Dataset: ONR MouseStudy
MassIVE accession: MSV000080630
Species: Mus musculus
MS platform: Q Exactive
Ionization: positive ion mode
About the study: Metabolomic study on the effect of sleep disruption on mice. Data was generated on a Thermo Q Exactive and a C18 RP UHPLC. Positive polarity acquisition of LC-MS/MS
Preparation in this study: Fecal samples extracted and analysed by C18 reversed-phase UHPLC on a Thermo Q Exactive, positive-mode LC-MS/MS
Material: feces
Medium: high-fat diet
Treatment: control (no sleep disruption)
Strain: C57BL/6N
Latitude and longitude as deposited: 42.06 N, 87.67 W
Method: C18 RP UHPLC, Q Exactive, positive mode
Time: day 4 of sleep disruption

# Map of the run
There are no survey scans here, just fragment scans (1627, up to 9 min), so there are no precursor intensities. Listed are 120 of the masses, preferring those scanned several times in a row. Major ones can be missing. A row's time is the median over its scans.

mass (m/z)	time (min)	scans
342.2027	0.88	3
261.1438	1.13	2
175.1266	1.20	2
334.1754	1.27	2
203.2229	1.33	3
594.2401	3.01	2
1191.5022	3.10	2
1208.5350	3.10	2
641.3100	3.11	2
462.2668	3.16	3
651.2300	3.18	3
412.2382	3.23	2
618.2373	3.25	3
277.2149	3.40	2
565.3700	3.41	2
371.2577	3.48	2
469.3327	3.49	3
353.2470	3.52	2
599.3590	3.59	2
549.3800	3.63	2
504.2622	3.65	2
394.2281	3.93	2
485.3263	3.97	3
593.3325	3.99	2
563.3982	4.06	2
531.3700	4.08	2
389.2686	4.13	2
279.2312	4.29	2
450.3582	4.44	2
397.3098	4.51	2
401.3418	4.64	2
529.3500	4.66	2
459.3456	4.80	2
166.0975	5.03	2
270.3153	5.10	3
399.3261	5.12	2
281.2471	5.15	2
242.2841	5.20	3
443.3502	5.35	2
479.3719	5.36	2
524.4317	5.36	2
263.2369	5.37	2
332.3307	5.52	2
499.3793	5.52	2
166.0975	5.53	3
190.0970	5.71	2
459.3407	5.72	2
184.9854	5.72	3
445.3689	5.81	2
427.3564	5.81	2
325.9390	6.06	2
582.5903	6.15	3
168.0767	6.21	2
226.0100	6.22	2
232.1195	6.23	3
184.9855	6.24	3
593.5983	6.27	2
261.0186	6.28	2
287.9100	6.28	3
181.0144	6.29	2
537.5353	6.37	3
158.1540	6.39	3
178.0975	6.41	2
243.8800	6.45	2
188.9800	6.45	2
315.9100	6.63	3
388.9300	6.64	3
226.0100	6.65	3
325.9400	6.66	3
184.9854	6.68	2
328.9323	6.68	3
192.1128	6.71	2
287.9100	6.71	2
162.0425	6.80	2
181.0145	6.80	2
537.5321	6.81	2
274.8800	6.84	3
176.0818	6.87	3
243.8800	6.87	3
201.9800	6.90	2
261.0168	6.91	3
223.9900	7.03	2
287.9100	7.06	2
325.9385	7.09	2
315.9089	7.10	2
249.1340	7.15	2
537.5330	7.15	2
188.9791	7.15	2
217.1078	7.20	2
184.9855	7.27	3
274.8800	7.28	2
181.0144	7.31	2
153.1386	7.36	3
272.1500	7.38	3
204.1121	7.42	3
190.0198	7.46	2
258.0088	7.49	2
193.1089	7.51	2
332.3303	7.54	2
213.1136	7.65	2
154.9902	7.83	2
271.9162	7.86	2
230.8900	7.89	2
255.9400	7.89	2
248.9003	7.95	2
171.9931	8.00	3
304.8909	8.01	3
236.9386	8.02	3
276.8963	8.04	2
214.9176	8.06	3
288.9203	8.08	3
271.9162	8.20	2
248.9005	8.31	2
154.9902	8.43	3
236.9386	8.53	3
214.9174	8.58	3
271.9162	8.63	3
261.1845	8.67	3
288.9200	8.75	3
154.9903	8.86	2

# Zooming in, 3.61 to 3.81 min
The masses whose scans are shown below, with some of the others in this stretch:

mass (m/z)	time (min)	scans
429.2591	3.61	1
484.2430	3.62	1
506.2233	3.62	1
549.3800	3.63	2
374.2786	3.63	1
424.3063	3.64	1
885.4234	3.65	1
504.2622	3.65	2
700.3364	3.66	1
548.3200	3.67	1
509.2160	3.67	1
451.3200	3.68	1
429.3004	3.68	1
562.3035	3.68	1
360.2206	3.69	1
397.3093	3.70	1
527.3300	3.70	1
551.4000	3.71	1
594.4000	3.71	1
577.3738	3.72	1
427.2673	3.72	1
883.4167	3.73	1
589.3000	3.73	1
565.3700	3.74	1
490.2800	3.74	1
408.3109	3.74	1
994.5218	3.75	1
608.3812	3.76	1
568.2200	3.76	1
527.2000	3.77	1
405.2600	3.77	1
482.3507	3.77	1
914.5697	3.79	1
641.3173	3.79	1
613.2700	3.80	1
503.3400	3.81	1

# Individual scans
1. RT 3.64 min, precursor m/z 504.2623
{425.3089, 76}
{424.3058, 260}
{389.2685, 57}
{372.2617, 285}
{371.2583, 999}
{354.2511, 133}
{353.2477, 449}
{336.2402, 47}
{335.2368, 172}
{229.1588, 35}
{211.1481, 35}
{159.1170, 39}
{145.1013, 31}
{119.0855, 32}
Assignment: Ion formula probably C24H42NO8S+.

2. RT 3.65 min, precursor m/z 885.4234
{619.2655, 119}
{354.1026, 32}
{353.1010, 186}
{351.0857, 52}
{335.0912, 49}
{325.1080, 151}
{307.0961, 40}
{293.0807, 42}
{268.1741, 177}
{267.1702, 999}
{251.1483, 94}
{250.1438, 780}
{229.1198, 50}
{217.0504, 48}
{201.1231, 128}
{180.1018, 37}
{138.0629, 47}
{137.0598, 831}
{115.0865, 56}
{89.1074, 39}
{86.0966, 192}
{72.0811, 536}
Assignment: Fragments with one fitting formula: 115.0865 C5H11N2O+, 86.0966 C5H12N+, 72.0811 C4H10N+. Often a marker: 86.0966 (leucine or isoleucine immonium); isomers are possible.

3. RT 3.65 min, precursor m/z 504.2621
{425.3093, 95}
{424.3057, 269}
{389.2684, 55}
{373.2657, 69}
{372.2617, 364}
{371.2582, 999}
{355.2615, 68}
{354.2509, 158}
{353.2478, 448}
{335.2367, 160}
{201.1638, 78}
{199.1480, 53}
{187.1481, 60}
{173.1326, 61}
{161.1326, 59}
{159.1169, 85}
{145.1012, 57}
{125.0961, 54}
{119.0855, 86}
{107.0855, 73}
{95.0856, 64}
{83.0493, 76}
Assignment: Ion formula probably C24H42NO8S+.

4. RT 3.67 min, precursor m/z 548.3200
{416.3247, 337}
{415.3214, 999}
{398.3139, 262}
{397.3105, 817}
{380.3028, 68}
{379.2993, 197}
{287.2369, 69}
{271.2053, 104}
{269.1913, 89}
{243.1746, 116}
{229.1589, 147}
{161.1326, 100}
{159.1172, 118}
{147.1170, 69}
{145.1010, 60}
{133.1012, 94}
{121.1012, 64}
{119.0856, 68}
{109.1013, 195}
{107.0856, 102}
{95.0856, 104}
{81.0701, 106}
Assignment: C27H50NO8S+; most likely C27H46O8S as [M+NH4]+. No structure assigned.

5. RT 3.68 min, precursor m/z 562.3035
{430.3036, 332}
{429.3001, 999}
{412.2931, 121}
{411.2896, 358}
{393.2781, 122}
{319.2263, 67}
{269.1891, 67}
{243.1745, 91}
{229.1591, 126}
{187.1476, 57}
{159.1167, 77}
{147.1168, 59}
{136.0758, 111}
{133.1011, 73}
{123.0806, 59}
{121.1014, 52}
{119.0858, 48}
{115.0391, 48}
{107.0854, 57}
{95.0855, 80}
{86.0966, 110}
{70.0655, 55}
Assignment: C27H48NO9S+; most likely C27H44O9S as [M+NH4]+. No structure assigned.

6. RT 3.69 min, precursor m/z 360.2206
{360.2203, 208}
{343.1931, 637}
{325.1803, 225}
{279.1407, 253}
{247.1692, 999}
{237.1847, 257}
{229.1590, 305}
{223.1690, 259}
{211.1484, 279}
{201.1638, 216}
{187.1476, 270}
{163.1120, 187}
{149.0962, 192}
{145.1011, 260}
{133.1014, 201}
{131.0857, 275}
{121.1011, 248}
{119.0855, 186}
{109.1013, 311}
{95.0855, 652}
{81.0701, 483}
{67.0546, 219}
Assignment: Ion formula probably C18H34NO4S+.
Peak assignments:
  67.0546: C5H7+
  81.0701: C6H9+
  95.0855: C7H11+
  109.1013: C8H13+
  119.0855: C9H11+
  121.1011: C9H13+
  131.0857: C10H11+
  133.1014: C10H13+
  145.1011: C11H13+
  149.0962: C10H13O+
  163.1120: C11H15O+
  187.1476: C14H19+
  201.1638: C15H21+
  211.1484: C16H19+
  223.1690: C14H23O2+
  229.1590: C16H21O+
  237.1847: C15H25O2+
  247.1692: C16H23O2+
  279.1407: C16H23O2S+
  343.1931: C18H31O4S+ (NH3 lost)
  360.2203: precursor

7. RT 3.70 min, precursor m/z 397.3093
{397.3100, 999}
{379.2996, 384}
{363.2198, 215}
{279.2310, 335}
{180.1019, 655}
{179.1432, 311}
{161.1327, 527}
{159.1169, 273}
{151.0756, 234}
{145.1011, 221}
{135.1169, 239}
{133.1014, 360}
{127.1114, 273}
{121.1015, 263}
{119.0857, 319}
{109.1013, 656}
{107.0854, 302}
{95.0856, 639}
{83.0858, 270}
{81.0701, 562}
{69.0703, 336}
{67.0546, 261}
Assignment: Ion formula probably C27H41O2+.
Peak assignments:
  67.0546: C5H7+
  69.0703: C5H9+
  81.0701: C6H9+
  83.0858: C6H11+
  95.0856: C7H11+
  107.0854: C8H11+
  109.1013: C8H13+
  119.0857: C9H11+
  121.1015: C9H13+
  127.1114: C8H15O+
  133.1014: C10H13+
  135.1169: C10H15+
  145.1011: C11H13+
  151.0756: C9H11O2+
  159.1169: C12H15+
  161.1327: C12H17+
  179.1432: C12H19O+
  279.2310: C18H31O2+
  379.2996: C27H39O+ (H2O lost)
  397.3100: precursor
Candidates for C27H42O3 [M+H-H2O]+, with the chance of each:
  CC(CCC(=O)C(C)(C)O)C1CCC2C3=CC=C4CCCC(O)C4(C)C3CCC21C, p=7%
  25-hydroxy-24-oxocalciol, C=C1CCC(O)CC1=CC=C1CCCC2(C)C1CCC2C(C)CCC(=O)C(C)(C)O, p=6%
  CC(CCC(=O)C(C)(C)O)C1CCC2C3=CC=C4CC(O)CCC4(C)C3CCC21C, p=5%
  delta7-Dafachronic acid, CC(CCCC(C)C1CCC2C3=CCC4CC(=O)CCC4(C)C3CCC21C)C(=O)O, p=5%
  other, p=77%

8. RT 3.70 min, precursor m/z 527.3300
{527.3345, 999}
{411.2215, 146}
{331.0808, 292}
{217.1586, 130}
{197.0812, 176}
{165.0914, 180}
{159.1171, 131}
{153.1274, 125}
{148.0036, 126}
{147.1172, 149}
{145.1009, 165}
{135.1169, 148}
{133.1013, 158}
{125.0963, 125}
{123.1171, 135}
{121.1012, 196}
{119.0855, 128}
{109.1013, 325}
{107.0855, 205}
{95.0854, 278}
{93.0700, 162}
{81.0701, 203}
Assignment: Ion formula probably C30H48NaO6+. This ion alone may not settle the call.
Peak assignments:
  81.0701: C6H9+
  93.0700: C7H9+
  95.0854: C7H11+
  107.0855: C8H11+
  109.1013: C8H13+
  119.0855: C9H11+
  121.1012: C9H13+
  123.1171: C9H15+
  125.0963: C8H13O+
  133.1013: C10H13+
  135.1169: C10H15+
  145.1009: C11H13+
  147.1172: C11H15+
  153.1274: C10H17O+
  159.1171: C12H15+
  165.0914: C10H13O2+
  197.0812: C10H13O4+
  217.1586: C15H21O+
  527.3345: precursor

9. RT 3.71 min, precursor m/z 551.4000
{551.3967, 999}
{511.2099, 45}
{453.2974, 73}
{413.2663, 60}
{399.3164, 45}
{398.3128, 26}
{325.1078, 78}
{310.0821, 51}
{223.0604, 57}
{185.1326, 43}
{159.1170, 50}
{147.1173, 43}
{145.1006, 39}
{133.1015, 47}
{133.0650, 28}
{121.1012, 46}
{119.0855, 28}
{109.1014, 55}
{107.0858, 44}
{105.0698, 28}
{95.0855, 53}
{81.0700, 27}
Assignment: Fragments with one fitting formula: 159.1170 C12H15+, 147.1173 C11H15+, 145.1006 C11H13+, 133.1015 C10H13+, 121.1012 C9H13+, 119.0855 C9H11+, 109.1014 C8H13+, 107.0858 C8H11+, 105.0698 C8H9+, 95.0855 C7H11+, 81.0700 C6H9+.

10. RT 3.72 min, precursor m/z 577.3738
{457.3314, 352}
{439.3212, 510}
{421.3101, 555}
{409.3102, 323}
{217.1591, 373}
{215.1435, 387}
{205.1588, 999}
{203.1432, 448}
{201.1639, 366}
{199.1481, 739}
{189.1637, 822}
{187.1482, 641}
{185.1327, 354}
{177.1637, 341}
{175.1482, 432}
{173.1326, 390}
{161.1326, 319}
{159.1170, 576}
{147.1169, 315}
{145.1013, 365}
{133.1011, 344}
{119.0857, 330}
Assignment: Ion formula probably C33H53O8+.
Peak assignments:
  119.0857: C9H11+
  133.1011: C10H13+
  145.1013: C11H13+
  147.1169: C11H15+
  159.1170: C12H15+
  161.1326: C12H17+
  173.1326: C13H17+
  175.1482: C13H19+
  177.1637: C13H21+
  185.1327: C14H17+
  187.1482: C14H19+
  189.1637: C14H21+
  199.1481: C15H19+
  201.1639: C15H21+
  203.1432: C14H19O+
  205.1588: C14H21O+
  215.1435: C15H19O+
  217.1591: C15H21O+
  409.3102: C28H41O2+
  439.3212: C29H43O3+
  457.3314: C29H45O4+

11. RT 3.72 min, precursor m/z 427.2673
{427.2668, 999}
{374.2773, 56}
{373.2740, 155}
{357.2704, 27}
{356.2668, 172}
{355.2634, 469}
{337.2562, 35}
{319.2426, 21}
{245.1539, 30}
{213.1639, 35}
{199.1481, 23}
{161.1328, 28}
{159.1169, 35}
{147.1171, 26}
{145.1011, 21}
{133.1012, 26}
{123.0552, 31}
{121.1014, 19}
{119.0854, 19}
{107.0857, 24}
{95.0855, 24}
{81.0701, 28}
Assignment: Composition C21H40NaO7+; not identified further. This ion alone may not settle the call.

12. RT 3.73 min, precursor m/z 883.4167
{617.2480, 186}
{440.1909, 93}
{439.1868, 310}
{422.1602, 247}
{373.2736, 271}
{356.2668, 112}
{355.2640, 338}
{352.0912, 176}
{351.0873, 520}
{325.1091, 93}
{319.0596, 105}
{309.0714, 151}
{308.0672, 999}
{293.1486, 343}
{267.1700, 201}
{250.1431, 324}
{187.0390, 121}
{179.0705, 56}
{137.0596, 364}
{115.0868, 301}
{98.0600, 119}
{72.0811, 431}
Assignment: Fragments with one fitting formula: 115.0868 C5H11N2O+, 72.0811 C4H10N+.

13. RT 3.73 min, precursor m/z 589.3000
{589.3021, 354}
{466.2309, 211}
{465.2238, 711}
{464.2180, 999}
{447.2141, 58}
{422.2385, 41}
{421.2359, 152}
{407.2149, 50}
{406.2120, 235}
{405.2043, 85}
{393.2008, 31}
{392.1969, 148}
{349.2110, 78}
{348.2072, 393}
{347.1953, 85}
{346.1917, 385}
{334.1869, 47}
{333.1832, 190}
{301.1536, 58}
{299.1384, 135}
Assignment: C33H41N4O6+; most likely C33H40N4O6 as [M+H]+. No structure assigned. Class: Tetrapyrroles and derivatives.
Peak assignments:
  299.1384: C17H19N2O3+
  301.1536: C17H21N2O3+
  346.1917: C22H24N3O+
  348.2072: C22H26N3O+
  392.1969: C23H26N3O3+
  406.2120: C24H28N3O3+
  447.2141: C28H31O5+
  464.2180: C26H30N3O5+
  465.2238: C26H31N3O5+•
  466.2309: C26H32N3O5+
  589.3021: precursor
Candidates for C33H40N4O6 [M+H]+, with the chance of each:
  CC=C1C(=CC2=NC(=Cc3[nH]c(CC4NC(=O)C(CC)=C4C)c(C)c3CCC(=O)O)C(CCC(=O)O)=C2C)NC(=O)C1C (in silico), p=10%
  other, p=90%

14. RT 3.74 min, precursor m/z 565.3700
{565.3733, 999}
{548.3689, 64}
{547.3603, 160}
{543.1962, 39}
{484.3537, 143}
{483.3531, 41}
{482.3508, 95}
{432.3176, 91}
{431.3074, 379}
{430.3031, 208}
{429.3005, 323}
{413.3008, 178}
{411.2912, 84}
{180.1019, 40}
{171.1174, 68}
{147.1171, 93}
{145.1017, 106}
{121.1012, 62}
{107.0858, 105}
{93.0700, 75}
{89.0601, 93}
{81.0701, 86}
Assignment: Losses from the precursor: H2O to 547.3603. Fragments with one fitting formula: 171.1174 C13H15+, 147.1171 C11H15+, 145.1017 C11H13+, 121.1012 C9H13+, 107.0858 C8H11+, 93.0700 C7H9+, 89.0601 C4H9O2+, 81.0701 C6H9+. Often a marker: 89.0601 (polyethylene glycol unit); isomers are possible.

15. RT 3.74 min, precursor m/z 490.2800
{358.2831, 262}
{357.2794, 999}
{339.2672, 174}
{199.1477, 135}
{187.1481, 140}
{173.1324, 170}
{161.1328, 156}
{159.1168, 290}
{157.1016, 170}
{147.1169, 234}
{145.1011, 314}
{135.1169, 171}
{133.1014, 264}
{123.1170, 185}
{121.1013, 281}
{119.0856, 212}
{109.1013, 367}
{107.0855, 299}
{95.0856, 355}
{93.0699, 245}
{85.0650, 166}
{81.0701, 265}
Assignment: C24H44NO7S+; most likely C24H40O7S as [M+NH4]+. No structure assigned.
Peak assignments:
  81.0701: C6H9+
  85.0650: C5H9O+
  93.0699: C7H9+
  95.0856: C7H11+
  107.0855: C8H11+
  109.1013: C8H13+
  119.0856: C9H11+
  121.1013: C9H13+
  123.1170: C9H15+
  133.1014: C10H13+
  135.1169: C10H15+
  145.1011: C11H13+
  147.1169: C11H15+
  157.1016: C12H13+
  159.1168: C12H15+
  161.1328: C12H17+
  173.1324: C13H17+
  187.1481: C14H19+
  199.1477: C15H19+
Candidates for C24H40O7S [M+NH4]+, with the chance of each:
  3-Ketopetromyzonol sulfate, CC(CCCOS(=O)(=O)O)C1CCC2C3C(O)CC4CC(=O)CCC4(C)C3CC(O)C12C, p=14%
  CC(CCCO)C1CCC2C3C(O)CC4CC(=O)CCC4(C)C3CC(OS(=O)(=O)O)C12C (in silico), p=3%
  other, p=83%

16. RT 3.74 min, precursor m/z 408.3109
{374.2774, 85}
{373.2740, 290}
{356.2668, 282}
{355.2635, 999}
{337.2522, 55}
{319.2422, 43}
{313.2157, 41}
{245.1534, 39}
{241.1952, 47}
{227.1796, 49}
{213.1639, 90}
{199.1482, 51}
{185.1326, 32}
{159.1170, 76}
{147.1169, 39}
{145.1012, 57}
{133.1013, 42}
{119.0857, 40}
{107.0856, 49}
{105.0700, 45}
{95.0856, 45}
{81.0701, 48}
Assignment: Tentatively 7alpha-hydroxy-3-oxo-5beta-cholan-24-oate, CC(CCC(=O)O)C1CCC2C3C(O)CC4CC(=O)CCC4(C)C3CCC12C or a related isomer (C24H38O4, [M+NH4]+). Class: Steroids and steroid derivatives.
Peak assignments:
  81.0701: C6H9+
  95.0856: C7H11+
  105.0700: C8H9+
  107.0856: C8H11+
  119.0857: C9H11+
  133.1013: C10H13+
  145.1012: C11H13+
  159.1170: C12H15+
  199.1482: C15H19+
  213.1639: C16H21+
  313.2157: C21H29O2+
  319.2422: C24H31+
  337.2522: C24H33O+
  355.2635: C24H35O2+ (2 H2O + NH3 lost)
  373.2740: C24H37O3+ (H2O + NH3 lost)

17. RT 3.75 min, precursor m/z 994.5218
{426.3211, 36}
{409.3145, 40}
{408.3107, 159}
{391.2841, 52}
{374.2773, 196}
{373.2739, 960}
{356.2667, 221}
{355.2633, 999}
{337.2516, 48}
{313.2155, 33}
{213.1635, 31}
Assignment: Ion formula probably C48H84NO16S2+. This ion alone may not settle the call.
Peak assignments:
  337.2516: C24H33O+
  355.2633: C24H35O2+
  373.2739: C24H37O3+
  391.2841: C24H39O4+
  408.3107: C24H42NO4+

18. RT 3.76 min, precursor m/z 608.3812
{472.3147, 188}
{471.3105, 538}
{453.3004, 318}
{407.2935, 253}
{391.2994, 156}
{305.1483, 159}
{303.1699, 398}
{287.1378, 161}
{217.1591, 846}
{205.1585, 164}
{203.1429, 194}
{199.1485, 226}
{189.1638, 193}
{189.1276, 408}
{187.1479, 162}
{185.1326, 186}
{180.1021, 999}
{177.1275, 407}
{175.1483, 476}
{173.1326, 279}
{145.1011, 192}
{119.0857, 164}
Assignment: Fragments with one fitting formula: 173.1326 C13H17+, 145.1011 C11H13+, 119.0857 C9H11+.

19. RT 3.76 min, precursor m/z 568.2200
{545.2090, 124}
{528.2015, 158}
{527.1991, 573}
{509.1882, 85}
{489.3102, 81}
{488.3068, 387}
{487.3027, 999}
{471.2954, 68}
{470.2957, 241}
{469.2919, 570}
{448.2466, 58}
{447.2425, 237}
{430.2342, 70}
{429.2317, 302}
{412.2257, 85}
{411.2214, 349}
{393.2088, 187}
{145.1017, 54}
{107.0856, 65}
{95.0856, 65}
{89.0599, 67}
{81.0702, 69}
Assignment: Fragments with one fitting formula: 145.1017 C11H13+, 107.0856 C8H11+, 95.0856 C7H11+, 89.0599 C4H9O2+, 81.0702 C6H9+.

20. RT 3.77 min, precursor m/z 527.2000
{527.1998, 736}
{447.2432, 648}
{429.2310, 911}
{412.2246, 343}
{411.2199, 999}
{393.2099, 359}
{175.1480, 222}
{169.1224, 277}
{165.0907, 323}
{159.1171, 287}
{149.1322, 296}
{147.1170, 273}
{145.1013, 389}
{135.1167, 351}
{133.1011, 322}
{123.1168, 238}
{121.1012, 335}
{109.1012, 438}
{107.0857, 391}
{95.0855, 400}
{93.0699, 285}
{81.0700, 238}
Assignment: Losses from the precursor: SO3 to 447.2432. Fragments with one fitting formula: 159.1171 C12H15+, 149.1322 C11H17+, 147.1170 C11H15+, 145.1013 C11H13+, 135.1167 C10H15+, 133.1011 C10H13+, 123.1168 C9H15+, 121.1012 C9H13+, 109.1012 C8H13+, 107.0857 C8H11+, 95.0855 C7H11+, 93.0699 C7H9+, 81.0700 C6H9+.

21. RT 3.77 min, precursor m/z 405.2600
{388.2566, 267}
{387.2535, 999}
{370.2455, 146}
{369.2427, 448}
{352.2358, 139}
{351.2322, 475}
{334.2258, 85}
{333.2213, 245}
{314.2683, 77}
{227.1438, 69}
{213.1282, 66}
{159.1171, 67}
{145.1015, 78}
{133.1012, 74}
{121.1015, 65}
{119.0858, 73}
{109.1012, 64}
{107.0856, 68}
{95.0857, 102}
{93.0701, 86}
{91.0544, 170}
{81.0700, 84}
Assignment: C24H37O5+; most likely C24H36O5 as [M+H]+. No structure assigned.
Peak assignments:
  81.0700: C6H9+
  91.0544: C7H7+
  93.0701: C7H9+
  95.0857: C7H11+
  107.0856: C8H11+
  109.1012: C8H13+
  119.0858: C9H11+
  121.1015: C9H13+
  133.1012: C10H13+
  145.1015: C11H13+
  159.1171: C12H15+
  213.1282: C15H17O+
  227.1438: C16H19O+
  333.2213: C24H29O+
  351.2322: C24H31O2+ (3 H2O lost)
  369.2427: C24H33O3+ (2 H2O lost)
  387.2535: C24H35O4+ (H2O lost)
Candidates for C24H36O5 [M+H]+, with the chance of each:
  6,7-diketolithocholic acid, CC(CCC(=O)O)C1CCC2C3C(=O)C(=O)C4CC(O)CCC4(C)C3CCC12C, p=5%
  3alpha,12alpha-Dihydroxy-6-oxo-5beta-chol-7-en-24-oic Acid, CC(CCC(=O)O)C1CCC2C3=CC(=O)C4CC(O)CCC4(C)C3CC(O)C21C, p=4%
  2beta,3beta-Dihydroxy-6-oxo-5alpha-chol-7-en-24-oic acid, CC(CCC(=O)O)C1CCC2C3=CC(=O)C4CC(O)C(O)CC4(C)C3CCC21C, p=3%
  other, p=88%

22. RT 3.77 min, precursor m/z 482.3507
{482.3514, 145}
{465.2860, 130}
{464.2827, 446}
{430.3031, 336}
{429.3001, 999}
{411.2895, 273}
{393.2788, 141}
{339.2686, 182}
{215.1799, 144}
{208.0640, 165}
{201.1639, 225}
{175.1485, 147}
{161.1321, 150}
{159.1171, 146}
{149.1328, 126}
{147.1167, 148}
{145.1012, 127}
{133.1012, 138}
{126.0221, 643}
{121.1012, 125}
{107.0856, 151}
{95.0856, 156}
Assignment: Ion formula probably C27H48NO6+. This scan alone may not settle the call.
Peak assignments:
  95.0856: C7H11+
  107.0856: C8H11+
  121.1012: C9H13+
  133.1012: C10H13+
  145.1012: C11H13+
  147.1167: C11H15+
  149.1328: C11H17+
  159.1171: C12H15+
  161.1321: C12H17+
  175.1485: C13H19+
  201.1639: C15H21+
  215.1799: C16H23+
  339.2686: C24H35O+
  393.2788: C27H37O2+
  411.2895: C27H39O3+
  429.3001: C27H41O4+ (2 H2O + NH3 lost)
  482.3514: precursor

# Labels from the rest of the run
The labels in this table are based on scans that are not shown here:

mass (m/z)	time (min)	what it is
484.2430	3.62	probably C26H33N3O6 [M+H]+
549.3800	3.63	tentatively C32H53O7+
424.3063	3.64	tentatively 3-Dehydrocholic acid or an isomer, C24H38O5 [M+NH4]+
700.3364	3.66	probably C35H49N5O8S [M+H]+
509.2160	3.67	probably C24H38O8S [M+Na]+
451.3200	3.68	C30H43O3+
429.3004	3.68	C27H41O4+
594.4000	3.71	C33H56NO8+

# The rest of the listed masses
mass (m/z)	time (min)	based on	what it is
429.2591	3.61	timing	probably [M+Na]+ of the molecule that gives 424.3063 (tentatively 3-Dehydrocholic acid or an isomer)
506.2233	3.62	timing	probably [M+Na]+ of the molecule that gives 484.2430 (C26H33N3O6)
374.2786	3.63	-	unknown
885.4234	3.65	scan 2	unknown
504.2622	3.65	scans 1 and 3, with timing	probably [M+NH4]+ of the molecule that gives 509.2160 (C24H38O8S)
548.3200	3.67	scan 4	probably C27H46O8S [M+NH4]+
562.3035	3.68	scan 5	probably C27H44O9S [M+NH4]+
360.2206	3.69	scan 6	tentatively C18H34NO4S+
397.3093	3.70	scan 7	tentatively C27H41O2+
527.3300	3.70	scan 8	tentatively C30H48NaO6+
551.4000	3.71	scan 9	unknown
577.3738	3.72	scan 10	tentatively C33H53O8+
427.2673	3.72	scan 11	probably C21H40NaO7+
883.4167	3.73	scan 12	unknown
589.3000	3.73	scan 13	probably C33H40N4O6 [M+H]+
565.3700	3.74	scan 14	unknown
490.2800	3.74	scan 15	probably C24H40O7S [M+NH4]+
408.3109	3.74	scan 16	tentatively 7alpha-hydroxy-3-oxo-5beta-cholan-24-oate or an isomer, C24H38O4 [M+NH4]+
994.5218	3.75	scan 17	tentatively C48H84NO16S2+
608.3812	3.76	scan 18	unknown
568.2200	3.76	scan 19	unknown
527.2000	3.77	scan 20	unknown
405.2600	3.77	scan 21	probably C24H36O5 [M+H]+
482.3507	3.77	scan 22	tentatively C27H48NO6+
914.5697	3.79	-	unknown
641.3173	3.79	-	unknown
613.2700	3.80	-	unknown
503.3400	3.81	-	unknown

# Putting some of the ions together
- At 3.62 min, 2 masses probably come from one molecule, C26H33N3O6: 484.2430 [M+H]+ and 506.2233 [M+Na]+.
- At 3.64 min, 2 masses probably come from one molecule, tentatively 3-Dehydrocholic acid or an isomer (C24H38O5): 424.3063 [M+NH4]+ and 429.2591 [M+Na]+.
- At 3.67 min, 2 masses probably come from one molecule, C24H38O8S: 509.2160 [M+Na]+ and 504.2622 [M+NH4]+.